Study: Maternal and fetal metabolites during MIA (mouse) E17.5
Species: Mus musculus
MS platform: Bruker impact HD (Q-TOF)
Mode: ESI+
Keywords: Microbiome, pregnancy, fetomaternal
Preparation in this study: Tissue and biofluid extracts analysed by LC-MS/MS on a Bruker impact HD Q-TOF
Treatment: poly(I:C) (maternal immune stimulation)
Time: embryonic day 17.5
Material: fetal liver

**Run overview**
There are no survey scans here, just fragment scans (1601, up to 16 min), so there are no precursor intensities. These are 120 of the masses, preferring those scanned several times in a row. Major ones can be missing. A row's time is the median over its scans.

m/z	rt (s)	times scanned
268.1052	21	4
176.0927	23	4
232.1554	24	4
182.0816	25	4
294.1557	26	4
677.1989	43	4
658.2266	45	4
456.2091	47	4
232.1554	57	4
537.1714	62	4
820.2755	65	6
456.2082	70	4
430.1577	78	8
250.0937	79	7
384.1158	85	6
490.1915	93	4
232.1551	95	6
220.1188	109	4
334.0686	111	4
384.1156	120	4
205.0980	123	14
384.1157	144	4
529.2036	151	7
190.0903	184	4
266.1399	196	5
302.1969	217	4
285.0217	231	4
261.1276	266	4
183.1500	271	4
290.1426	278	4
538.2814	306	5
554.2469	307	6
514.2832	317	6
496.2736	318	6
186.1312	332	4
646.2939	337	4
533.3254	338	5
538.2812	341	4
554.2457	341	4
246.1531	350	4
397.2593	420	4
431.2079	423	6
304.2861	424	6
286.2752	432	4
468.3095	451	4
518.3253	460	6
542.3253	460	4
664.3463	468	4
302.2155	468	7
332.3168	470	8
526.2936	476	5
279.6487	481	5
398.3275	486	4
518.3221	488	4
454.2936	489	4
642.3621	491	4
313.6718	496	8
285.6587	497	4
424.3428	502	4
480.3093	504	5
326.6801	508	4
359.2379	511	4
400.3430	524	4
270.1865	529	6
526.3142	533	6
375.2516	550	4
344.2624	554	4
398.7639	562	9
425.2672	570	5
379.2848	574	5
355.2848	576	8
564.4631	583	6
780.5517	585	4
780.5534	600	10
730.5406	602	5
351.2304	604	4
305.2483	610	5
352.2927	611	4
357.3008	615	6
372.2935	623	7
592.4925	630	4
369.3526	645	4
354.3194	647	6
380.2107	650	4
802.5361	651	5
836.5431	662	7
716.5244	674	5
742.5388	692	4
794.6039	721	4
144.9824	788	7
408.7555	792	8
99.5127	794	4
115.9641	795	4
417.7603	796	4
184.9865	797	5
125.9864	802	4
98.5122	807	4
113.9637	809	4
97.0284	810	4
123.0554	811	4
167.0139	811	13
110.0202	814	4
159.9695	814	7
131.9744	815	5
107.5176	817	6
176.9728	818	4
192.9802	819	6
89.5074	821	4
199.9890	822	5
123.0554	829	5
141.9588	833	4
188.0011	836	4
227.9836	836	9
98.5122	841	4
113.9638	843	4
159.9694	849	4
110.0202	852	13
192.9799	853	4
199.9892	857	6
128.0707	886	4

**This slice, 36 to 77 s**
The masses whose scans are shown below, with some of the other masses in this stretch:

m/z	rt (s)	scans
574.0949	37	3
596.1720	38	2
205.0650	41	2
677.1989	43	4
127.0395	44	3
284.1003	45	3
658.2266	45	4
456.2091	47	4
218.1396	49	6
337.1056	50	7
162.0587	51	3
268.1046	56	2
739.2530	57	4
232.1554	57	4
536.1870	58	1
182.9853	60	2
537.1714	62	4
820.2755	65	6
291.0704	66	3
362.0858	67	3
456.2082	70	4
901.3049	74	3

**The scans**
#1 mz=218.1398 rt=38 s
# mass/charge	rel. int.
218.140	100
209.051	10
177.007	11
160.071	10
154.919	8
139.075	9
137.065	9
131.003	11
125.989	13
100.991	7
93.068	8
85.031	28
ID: The ion is C10H20NO4+. A better scan would help confirm this.

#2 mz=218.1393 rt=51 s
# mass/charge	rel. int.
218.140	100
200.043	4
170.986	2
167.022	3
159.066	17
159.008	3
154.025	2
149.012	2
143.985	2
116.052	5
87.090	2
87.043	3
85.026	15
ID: Neutral losses: C3H9N to 159.066. The ion is C10H20NO4+.

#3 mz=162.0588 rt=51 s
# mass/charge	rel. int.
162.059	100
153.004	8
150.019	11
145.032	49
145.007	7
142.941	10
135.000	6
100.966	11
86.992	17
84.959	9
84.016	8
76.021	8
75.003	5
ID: Neutral losses: NH3 to 145.032. Assigned product ions: 145.032 C6H9O2S+, 76.021 C2H6NS+. C6H12NO2S+; most likely C6H11NO2S as [M+H]+. No structure assigned.

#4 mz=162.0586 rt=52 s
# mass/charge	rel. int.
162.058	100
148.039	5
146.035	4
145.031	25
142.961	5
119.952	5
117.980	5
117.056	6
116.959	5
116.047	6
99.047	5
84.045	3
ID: Neutral losses: NH3 to 145.031. Fragments: 145.031 C6H9O2S+, 84.045 C4H6NO+. Tentatively S-allyl-L-cysteine, C=CCSCC(N)C(=O)O (C6H11NO2S, [M+H]+).

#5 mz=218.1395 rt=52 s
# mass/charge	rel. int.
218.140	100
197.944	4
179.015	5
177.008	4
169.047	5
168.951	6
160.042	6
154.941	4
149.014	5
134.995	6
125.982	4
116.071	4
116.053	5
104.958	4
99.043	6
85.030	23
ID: Assigned product ions: 116.071 C5H10NO2+, 99.043 C5H7O2+. The ion is C10H20NO4+.

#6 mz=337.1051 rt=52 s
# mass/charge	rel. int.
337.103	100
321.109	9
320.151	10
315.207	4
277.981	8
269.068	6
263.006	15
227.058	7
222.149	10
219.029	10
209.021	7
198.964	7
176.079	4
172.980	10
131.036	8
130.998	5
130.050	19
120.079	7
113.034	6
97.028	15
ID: Fragments with one fitting formula: 130.050 C5H8NO3+, 113.034 C4H5N2O2+. Formula: undetermined. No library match.

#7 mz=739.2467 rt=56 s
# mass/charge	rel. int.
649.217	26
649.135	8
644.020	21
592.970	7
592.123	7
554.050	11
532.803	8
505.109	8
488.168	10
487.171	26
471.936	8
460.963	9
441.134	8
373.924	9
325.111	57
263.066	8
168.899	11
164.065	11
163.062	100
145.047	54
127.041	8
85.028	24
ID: Fragments with one fitting formula: 85.028 C4H5O2+. Formula: undetermined. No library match.

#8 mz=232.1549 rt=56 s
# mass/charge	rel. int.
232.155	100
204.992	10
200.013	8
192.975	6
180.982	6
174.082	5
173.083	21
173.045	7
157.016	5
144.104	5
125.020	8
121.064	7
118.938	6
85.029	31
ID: The ion is C11H22NO4+.

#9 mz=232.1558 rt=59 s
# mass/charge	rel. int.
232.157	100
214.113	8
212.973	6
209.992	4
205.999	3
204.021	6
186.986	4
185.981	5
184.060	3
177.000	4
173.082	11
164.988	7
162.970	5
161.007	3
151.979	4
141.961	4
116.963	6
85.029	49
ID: Neutral losses: C3H9N to 173.082. Fragments with one fitting formula: 85.029 C4H5O2+. Formula: undetermined. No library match.

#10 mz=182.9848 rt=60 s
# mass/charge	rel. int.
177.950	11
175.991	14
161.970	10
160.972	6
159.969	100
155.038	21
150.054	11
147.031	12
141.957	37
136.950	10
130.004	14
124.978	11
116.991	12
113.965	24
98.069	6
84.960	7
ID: Reads as inorganic or metal-containing ion. A better scan would help confirm this.

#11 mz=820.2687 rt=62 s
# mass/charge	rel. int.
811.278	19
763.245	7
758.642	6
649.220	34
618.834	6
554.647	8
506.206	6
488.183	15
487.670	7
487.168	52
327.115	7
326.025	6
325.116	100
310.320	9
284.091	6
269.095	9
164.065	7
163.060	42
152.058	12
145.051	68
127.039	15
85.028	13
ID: Best ion formula, uncertain: C31H50NO24+. A better scan would help confirm this.

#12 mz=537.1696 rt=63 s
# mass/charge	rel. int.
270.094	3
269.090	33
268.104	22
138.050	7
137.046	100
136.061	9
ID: Peaks explained: 269.090 C11H9N8O+, 137.046 C5H5N4O+. The ion is C20H25N8O10+.

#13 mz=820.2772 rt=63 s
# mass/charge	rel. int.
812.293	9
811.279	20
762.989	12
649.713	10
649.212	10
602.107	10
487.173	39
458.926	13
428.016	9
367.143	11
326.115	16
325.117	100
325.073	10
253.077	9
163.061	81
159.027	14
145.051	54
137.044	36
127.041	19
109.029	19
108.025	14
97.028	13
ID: Best ion formula, uncertain: C31H50NO24+. A better scan would help confirm this.

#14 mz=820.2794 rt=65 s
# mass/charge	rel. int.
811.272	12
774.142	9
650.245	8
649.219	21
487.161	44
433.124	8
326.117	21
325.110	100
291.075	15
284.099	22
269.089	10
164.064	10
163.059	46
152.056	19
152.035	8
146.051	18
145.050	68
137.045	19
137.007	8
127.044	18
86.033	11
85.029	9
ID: Best ion formula, uncertain: C31H50NO24+. A better scan would help confirm this.

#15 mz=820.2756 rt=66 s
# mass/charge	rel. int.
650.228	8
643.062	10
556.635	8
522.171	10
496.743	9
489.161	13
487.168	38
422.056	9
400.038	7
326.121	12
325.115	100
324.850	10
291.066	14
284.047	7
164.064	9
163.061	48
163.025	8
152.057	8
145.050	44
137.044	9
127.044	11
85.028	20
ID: Assigned ions: 487.168 C18H31O15+, 163.061 C6H11O5+, 145.050 C6H9O4+, 85.028 C4H5O2+. Best ion formula, uncertain: C31H50NO24+.

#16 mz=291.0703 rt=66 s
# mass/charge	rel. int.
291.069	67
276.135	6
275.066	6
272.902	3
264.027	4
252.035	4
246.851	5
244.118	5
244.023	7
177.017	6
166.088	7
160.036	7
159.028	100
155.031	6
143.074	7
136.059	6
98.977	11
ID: Neutral losses: C5H8O4 to 159.028. [M+Na]+ of C10H12N4O5, probably Inosine, O=c1nc[nH]c2c1ncn2C1OC(CO)C(O)C1O. Another ion of the same compound would help confirm this.

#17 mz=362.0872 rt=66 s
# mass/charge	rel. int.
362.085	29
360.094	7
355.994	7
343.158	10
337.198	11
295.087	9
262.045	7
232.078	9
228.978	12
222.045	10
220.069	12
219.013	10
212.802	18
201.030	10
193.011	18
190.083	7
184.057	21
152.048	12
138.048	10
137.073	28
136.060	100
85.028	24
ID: Best ion formula, uncertain: C11H17N5O7P+. A better scan would help confirm this.
Candidates for C11H16N5O7P [M+H]+, with the chance of each:
COP(=O)(O)OCC1OC(n2cnc3c(N)ncnc32)C(O)C1O 0.08
COCC1OC(n2cnc3c(N)ncnc32)C(O)C1OP(=O)(O)O 0.06
Nc1ncnc2c1ncn2C1OC(COP(=O)(O)CO)C(O)C1O 0.03
2'-O-methyladenosine 5'-monophosphate, COC1C(O)C(COP(=O)(O)O)OC1n1cnc2c(N)ncnc21 0.03
COC1C(OP(=O)(O)O)C(CO)OC1n1cnc2c(N)ncnc21 0.03
none of these 0.77

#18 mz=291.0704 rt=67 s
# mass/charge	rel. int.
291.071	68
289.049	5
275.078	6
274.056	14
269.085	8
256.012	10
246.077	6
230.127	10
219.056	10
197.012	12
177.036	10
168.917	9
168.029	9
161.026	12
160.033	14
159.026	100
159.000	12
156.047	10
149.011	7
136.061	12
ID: [M+Na]+ of C10H12N4O5, probably Inosine, O=c1nc[nH]c2c1ncn2C1OC(CO)C(O)C1O. Likely class: Purine nucleosides. Another ion of the same compound would help confirm this.

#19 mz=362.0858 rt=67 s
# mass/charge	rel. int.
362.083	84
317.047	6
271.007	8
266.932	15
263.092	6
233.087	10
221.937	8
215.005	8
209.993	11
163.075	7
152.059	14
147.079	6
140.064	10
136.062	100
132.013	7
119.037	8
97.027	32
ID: C11H17N5O7P+; most likely C11H16N5O7P as [M+H]+. No structure assigned.
Candidates for C11H16N5O7P [M+H]+, with the chance of each:
COP(=O)(O)OCC1OC(n2cnc3c(N)ncnc32)C(O)C1O 0.13
COCC1OC(n2cnc3c(N)ncnc32)C(O)C1OP(=O)(O)O 0.10
Nc1ncnc2c1ncn2C1OC(COP(=O)(O)CO)C(O)C1O 0.05
2'-O-methyladenosine 5'-monophosphate, COC1C(O)C(COP(=O)(O)O)OC1n1cnc2c(N)ncnc21 0.05
COC1C(OP(=O)(O)O)C(CO)OC1n1cnc2c(N)ncnc21 0.04
none of these 0.63

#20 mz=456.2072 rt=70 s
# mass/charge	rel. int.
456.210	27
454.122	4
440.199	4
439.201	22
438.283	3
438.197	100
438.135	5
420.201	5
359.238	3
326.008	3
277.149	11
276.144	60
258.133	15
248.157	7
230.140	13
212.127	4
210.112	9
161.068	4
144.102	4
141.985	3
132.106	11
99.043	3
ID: Assigned ions: 438.197 C18H32NO11+, 276.144 C12H22NO6+, 258.133 C12H20NO5+, 230.140 C11H20NO4+. C18H34NO12+; most likely C18H33NO12 as [M+H]+. No structure assigned.

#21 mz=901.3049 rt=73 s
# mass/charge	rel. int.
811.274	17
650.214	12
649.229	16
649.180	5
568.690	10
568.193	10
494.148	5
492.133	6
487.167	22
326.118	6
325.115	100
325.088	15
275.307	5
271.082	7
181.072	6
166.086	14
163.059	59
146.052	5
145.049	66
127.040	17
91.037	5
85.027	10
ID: C33H57O28+; most likely C33H56O28 as [M+H]+. No structure assigned. A better scan would help confirm this.
Candidates for C33H56O28 [M+H]+, with the chance of each:
OC1COC(OCC2OC(OC3C(COC4OCC(O)C(O)C4O)OC(OC4C(COC5OCC(O)C(O)C5O)OC(O)C(O)C4O)C(O)C3O)C(O)C(O)C2O)C(O)C1O 0.10
OCC1OC(O)C(OC2OCC(O)C(O)C2O)C(OC2OC(CO)C(O)C(OC3OC(CO)C(OC4OCC(O)C(O)C4O)C(O)C3O)C2OC2OCC(O)C(O)C2O)C1O 0.07
OCC1OC(OC2C(O)OC(CO)C(O)C2OC2OC(CO)C(O)C(OC3OCC(O)C(O)C3O)C2OC2OCC(O)C(O)C2O)C(O)C(OC2OCC(O)C(O)C2O)C1O 0.07
OCC1OC(OC2C(O)C(CO)OC(OC3C(O)COC(OC4COC(OC5C(CO)OC(O)C(OC6OCC(O)C(O)C6O)C5O)C(O)C4O)C3O)C2O)C(O)C(O)C1O 0.06
OCC1OC(OC2C(OCC3OC(OC4C(CO)OC(O)C(O)C4O)C(O)C(O)C3OC3OC(COC4OCC(O)C(O)C4O)C(O)C(O)C3O)OCC(O)C2O)C(O)C1O 0.04
none of these 0.66

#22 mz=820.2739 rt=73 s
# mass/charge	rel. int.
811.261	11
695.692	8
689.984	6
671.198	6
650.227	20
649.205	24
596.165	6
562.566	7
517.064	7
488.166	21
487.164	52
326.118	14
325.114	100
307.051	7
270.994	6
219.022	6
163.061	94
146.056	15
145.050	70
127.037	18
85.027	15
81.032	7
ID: Assigned ions: 325.114 C12H21O10+, 163.061 C6H11O5+. C31H50NO24+; most likely C31H46O24 as [M+NH4]+. No structure assigned.

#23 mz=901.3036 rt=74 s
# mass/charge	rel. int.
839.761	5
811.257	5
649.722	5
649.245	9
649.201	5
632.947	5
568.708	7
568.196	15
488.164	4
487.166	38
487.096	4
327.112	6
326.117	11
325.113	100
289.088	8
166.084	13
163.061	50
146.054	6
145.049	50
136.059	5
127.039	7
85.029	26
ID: C33H57O28+; most likely C33H56O28 as [M+H]+. No structure assigned.
Candidates for C33H56O28 [M+H]+, with the chance of each:
OC1COC(OCC2OC(OC3C(COC4OCC(O)C(O)C4O)OC(OC4C(COC5OCC(O)C(O)C5O)OC(O)C(O)C4O)C(O)C3O)C(O)C(O)C2O)C(O)C1O 0.14
OCC1OC(O)C(OC2OCC(O)C(O)C2O)C(OC2OC(CO)C(O)C(OC3OC(CO)C(OC4OCC(O)C(O)C4O)C(O)C3O)C2OC2OCC(O)C(O)C2O)C1O 0.10
OCC1OC(OC2C(O)OC(CO)C(O)C2OC2OC(CO)C(O)C(OC3OCC(O)C(O)C3O)C2OC2OCC(O)C(O)C2O)C(O)C(OC2OCC(O)C(O)C2O)C1O 0.10
OCC1OC(OC2C(O)C(CO)OC(OC3C(O)COC(OC4COC(OC5C(CO)OC(O)C(OC6OCC(O)C(O)C6O)C5O)C(O)C4O)C3O)C2O)C(O)C(O)C1O 0.08
OCC1OC(OC2C(OCC3OC(OC4C(CO)OC(O)C(O)C4O)C(O)C(O)C3OC3OC(COC4OCC(O)C(O)C4O)C(O)C(O)C3O)OCC(O)C2O)C(O)C1O 0.06
none of these 0.52

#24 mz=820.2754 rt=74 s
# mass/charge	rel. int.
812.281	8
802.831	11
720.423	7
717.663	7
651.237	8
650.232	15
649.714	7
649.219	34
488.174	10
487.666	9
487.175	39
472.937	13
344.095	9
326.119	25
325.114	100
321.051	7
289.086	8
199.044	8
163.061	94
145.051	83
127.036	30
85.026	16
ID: Peaks explained: 651.237 C24H43O20+, 649.219 C24H41O20+, 325.114 C12H21O10+, 289.086 C19H13O3+, 163.061 C6H11O5+, 145.051 C6H9O4+. C31H50NO24+; most likely C31H46O24 as [M+NH4]+. No structure assigned.

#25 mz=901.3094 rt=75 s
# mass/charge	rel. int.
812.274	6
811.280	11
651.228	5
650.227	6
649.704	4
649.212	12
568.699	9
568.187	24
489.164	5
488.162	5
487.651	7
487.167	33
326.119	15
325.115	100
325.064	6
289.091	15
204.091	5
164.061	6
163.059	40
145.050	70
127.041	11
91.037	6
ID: C33H57O28+; most likely C33H56O28 as [M+H]+. No structure assigned. A better scan would help confirm this.
Candidates for C33H56O28 [M+H]+, with the chance of each:
OC1COC(OCC2OC(OC3C(COC4OCC(O)C(O)C4O)OC(OC4C(COC5OCC(O)C(O)C5O)OC(O)C(O)C4O)C(O)C3O)C(O)C(O)C2O)C(O)C1O 0.10
OCC1OC(O)C(OC2OCC(O)C(O)C2O)C(OC2OC(CO)C(O)C(OC3OC(CO)C(OC4OCC(O)C(O)C4O)C(O)C3O)C2OC2OCC(O)C(O)C2O)C1O 0.07
OCC1OC(OC2C(O)OC(CO)C(O)C2OC2OC(CO)C(O)C(OC3OCC(O)C(O)C3O)C2OC2OCC(O)C(O)C2O)C(O)C(OC2OCC(O)C(O)C2O)C1O 0.07
OCC1OC(OC2C(O)C(CO)OC(OC3C(O)COC(OC4COC(OC5C(CO)OC(O)C(OC6OCC(O)C(O)C6O)C5O)C(O)C4O)C3O)C2O)C(O)C(O)C1O 0.06
OCC1OC(OC2C(OCC3OC(OC4C(CO)OC(O)C(O)C4O)C(O)C(O)C3OC3OC(COC4OCC(O)C(O)C4O)C(O)C(O)C3O)OCC(O)C2O)C(O)C1O 0.04
none of these 0.66

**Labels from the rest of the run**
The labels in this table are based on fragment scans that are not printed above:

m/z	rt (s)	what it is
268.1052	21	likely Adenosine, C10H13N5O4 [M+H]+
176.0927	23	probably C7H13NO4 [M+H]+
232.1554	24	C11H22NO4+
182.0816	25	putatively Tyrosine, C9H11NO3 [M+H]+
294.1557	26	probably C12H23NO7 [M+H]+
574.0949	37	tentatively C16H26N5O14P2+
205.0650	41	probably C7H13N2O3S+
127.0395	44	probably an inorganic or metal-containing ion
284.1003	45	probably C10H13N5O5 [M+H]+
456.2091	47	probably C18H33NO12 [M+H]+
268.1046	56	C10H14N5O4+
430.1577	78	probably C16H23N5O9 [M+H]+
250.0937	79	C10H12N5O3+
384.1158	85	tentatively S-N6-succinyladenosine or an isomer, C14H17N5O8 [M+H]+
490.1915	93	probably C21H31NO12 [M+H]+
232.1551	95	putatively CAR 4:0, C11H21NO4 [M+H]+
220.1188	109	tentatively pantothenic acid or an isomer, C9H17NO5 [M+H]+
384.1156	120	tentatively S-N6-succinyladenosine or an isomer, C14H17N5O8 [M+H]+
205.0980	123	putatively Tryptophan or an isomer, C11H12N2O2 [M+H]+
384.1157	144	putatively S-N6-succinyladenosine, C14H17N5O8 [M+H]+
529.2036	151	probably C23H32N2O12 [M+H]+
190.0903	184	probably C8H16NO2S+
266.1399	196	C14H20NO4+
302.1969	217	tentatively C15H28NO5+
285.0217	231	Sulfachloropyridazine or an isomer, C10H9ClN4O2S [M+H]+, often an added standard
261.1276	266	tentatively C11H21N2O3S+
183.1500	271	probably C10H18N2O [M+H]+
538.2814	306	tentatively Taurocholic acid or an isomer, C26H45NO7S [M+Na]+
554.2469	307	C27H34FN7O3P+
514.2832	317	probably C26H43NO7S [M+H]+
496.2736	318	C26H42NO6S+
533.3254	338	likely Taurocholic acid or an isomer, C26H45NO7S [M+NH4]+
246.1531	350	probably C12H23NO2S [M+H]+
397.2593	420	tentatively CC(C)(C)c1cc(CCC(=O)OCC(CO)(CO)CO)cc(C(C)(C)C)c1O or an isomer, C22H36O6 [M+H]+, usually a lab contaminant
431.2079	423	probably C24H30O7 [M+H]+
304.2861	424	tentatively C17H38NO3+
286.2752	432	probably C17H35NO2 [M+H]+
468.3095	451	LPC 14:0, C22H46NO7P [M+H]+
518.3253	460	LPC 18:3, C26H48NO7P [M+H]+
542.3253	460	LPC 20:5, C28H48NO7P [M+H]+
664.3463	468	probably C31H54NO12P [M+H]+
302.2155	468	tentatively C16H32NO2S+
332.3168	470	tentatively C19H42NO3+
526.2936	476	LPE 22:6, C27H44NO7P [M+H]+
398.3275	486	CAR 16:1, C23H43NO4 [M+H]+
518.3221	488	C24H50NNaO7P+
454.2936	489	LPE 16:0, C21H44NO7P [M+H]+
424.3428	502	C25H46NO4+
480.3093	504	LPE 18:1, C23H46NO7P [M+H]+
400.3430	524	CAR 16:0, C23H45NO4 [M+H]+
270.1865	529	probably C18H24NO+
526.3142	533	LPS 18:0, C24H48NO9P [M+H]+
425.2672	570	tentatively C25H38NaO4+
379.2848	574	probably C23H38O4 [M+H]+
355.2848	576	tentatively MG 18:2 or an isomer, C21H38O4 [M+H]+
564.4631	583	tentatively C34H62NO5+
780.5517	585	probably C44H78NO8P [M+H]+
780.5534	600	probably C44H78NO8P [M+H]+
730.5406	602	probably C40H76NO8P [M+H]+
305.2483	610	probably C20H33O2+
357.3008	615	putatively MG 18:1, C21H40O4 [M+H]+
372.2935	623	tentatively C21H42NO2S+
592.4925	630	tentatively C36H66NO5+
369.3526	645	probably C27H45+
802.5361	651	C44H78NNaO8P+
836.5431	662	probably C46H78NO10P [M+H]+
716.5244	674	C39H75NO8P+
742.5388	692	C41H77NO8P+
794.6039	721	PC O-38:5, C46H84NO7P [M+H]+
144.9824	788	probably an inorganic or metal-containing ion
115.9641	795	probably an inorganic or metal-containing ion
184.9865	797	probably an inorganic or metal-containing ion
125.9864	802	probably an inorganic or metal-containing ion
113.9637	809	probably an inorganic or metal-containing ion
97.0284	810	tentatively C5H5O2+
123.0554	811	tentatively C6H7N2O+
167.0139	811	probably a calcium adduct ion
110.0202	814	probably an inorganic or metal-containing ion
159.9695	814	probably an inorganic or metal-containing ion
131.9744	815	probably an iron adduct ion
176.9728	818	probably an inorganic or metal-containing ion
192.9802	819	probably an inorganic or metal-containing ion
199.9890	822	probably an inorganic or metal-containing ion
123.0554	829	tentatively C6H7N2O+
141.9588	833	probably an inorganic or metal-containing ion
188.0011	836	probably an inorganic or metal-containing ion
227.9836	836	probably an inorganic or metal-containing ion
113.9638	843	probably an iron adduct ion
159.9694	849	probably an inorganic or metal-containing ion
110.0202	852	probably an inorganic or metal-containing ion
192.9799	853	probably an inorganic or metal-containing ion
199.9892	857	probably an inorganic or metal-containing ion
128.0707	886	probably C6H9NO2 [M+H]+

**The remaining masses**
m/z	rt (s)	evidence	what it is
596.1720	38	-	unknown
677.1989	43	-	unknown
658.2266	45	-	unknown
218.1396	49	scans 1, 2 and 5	probably C10H20NO4+
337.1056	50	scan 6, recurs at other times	unknown (perhaps background, or a peak's tail)
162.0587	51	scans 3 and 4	tentatively S-allyl-L-cysteine, C6H11NO2S [M+H]+
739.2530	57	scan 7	unknown
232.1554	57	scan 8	probably C11H22NO4+
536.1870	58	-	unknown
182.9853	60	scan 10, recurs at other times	probably an inorganic or metal-containing ion (perhaps background, or a peak's tail)
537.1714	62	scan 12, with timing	probably [2M+H]+ of the molecule that gives 291.0704 (likely Inosine)
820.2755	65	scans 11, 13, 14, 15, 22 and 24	probably C31H46O24 [M+NH4]+
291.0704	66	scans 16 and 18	likely Inosine, C10H12N4O5 [M+Na]+
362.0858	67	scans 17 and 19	probably C11H16N5O7P [M+H]+
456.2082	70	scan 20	probably C18H33NO12 [M+H]+
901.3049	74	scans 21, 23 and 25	probably C33H56O28 [M+H]+
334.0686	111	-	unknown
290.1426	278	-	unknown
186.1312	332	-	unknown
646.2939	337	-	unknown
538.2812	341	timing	probably [M+Na]+ of the molecule that gives 533.3254 (likely Taurocholic acid or an isomer)
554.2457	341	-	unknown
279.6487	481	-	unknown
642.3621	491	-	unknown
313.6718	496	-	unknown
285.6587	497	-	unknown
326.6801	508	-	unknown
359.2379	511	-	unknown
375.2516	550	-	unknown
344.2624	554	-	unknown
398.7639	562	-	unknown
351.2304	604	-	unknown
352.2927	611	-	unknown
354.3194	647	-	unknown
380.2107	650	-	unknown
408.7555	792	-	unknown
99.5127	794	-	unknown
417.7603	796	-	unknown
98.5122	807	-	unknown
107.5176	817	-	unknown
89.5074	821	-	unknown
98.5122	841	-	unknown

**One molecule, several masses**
- At 66 s, 2 masses probably come from one molecule, likely Inosine (C10H12N4O5): 291.0704 [M+Na]+ and 537.1714 [2M+H]+.
- At 338 s, 2 masses probably come from one molecule, likely Taurocholic acid or an isomer (C26H45NO7S): 533.3254 [M+NH4]+ and 538.2812 [M+Na]+.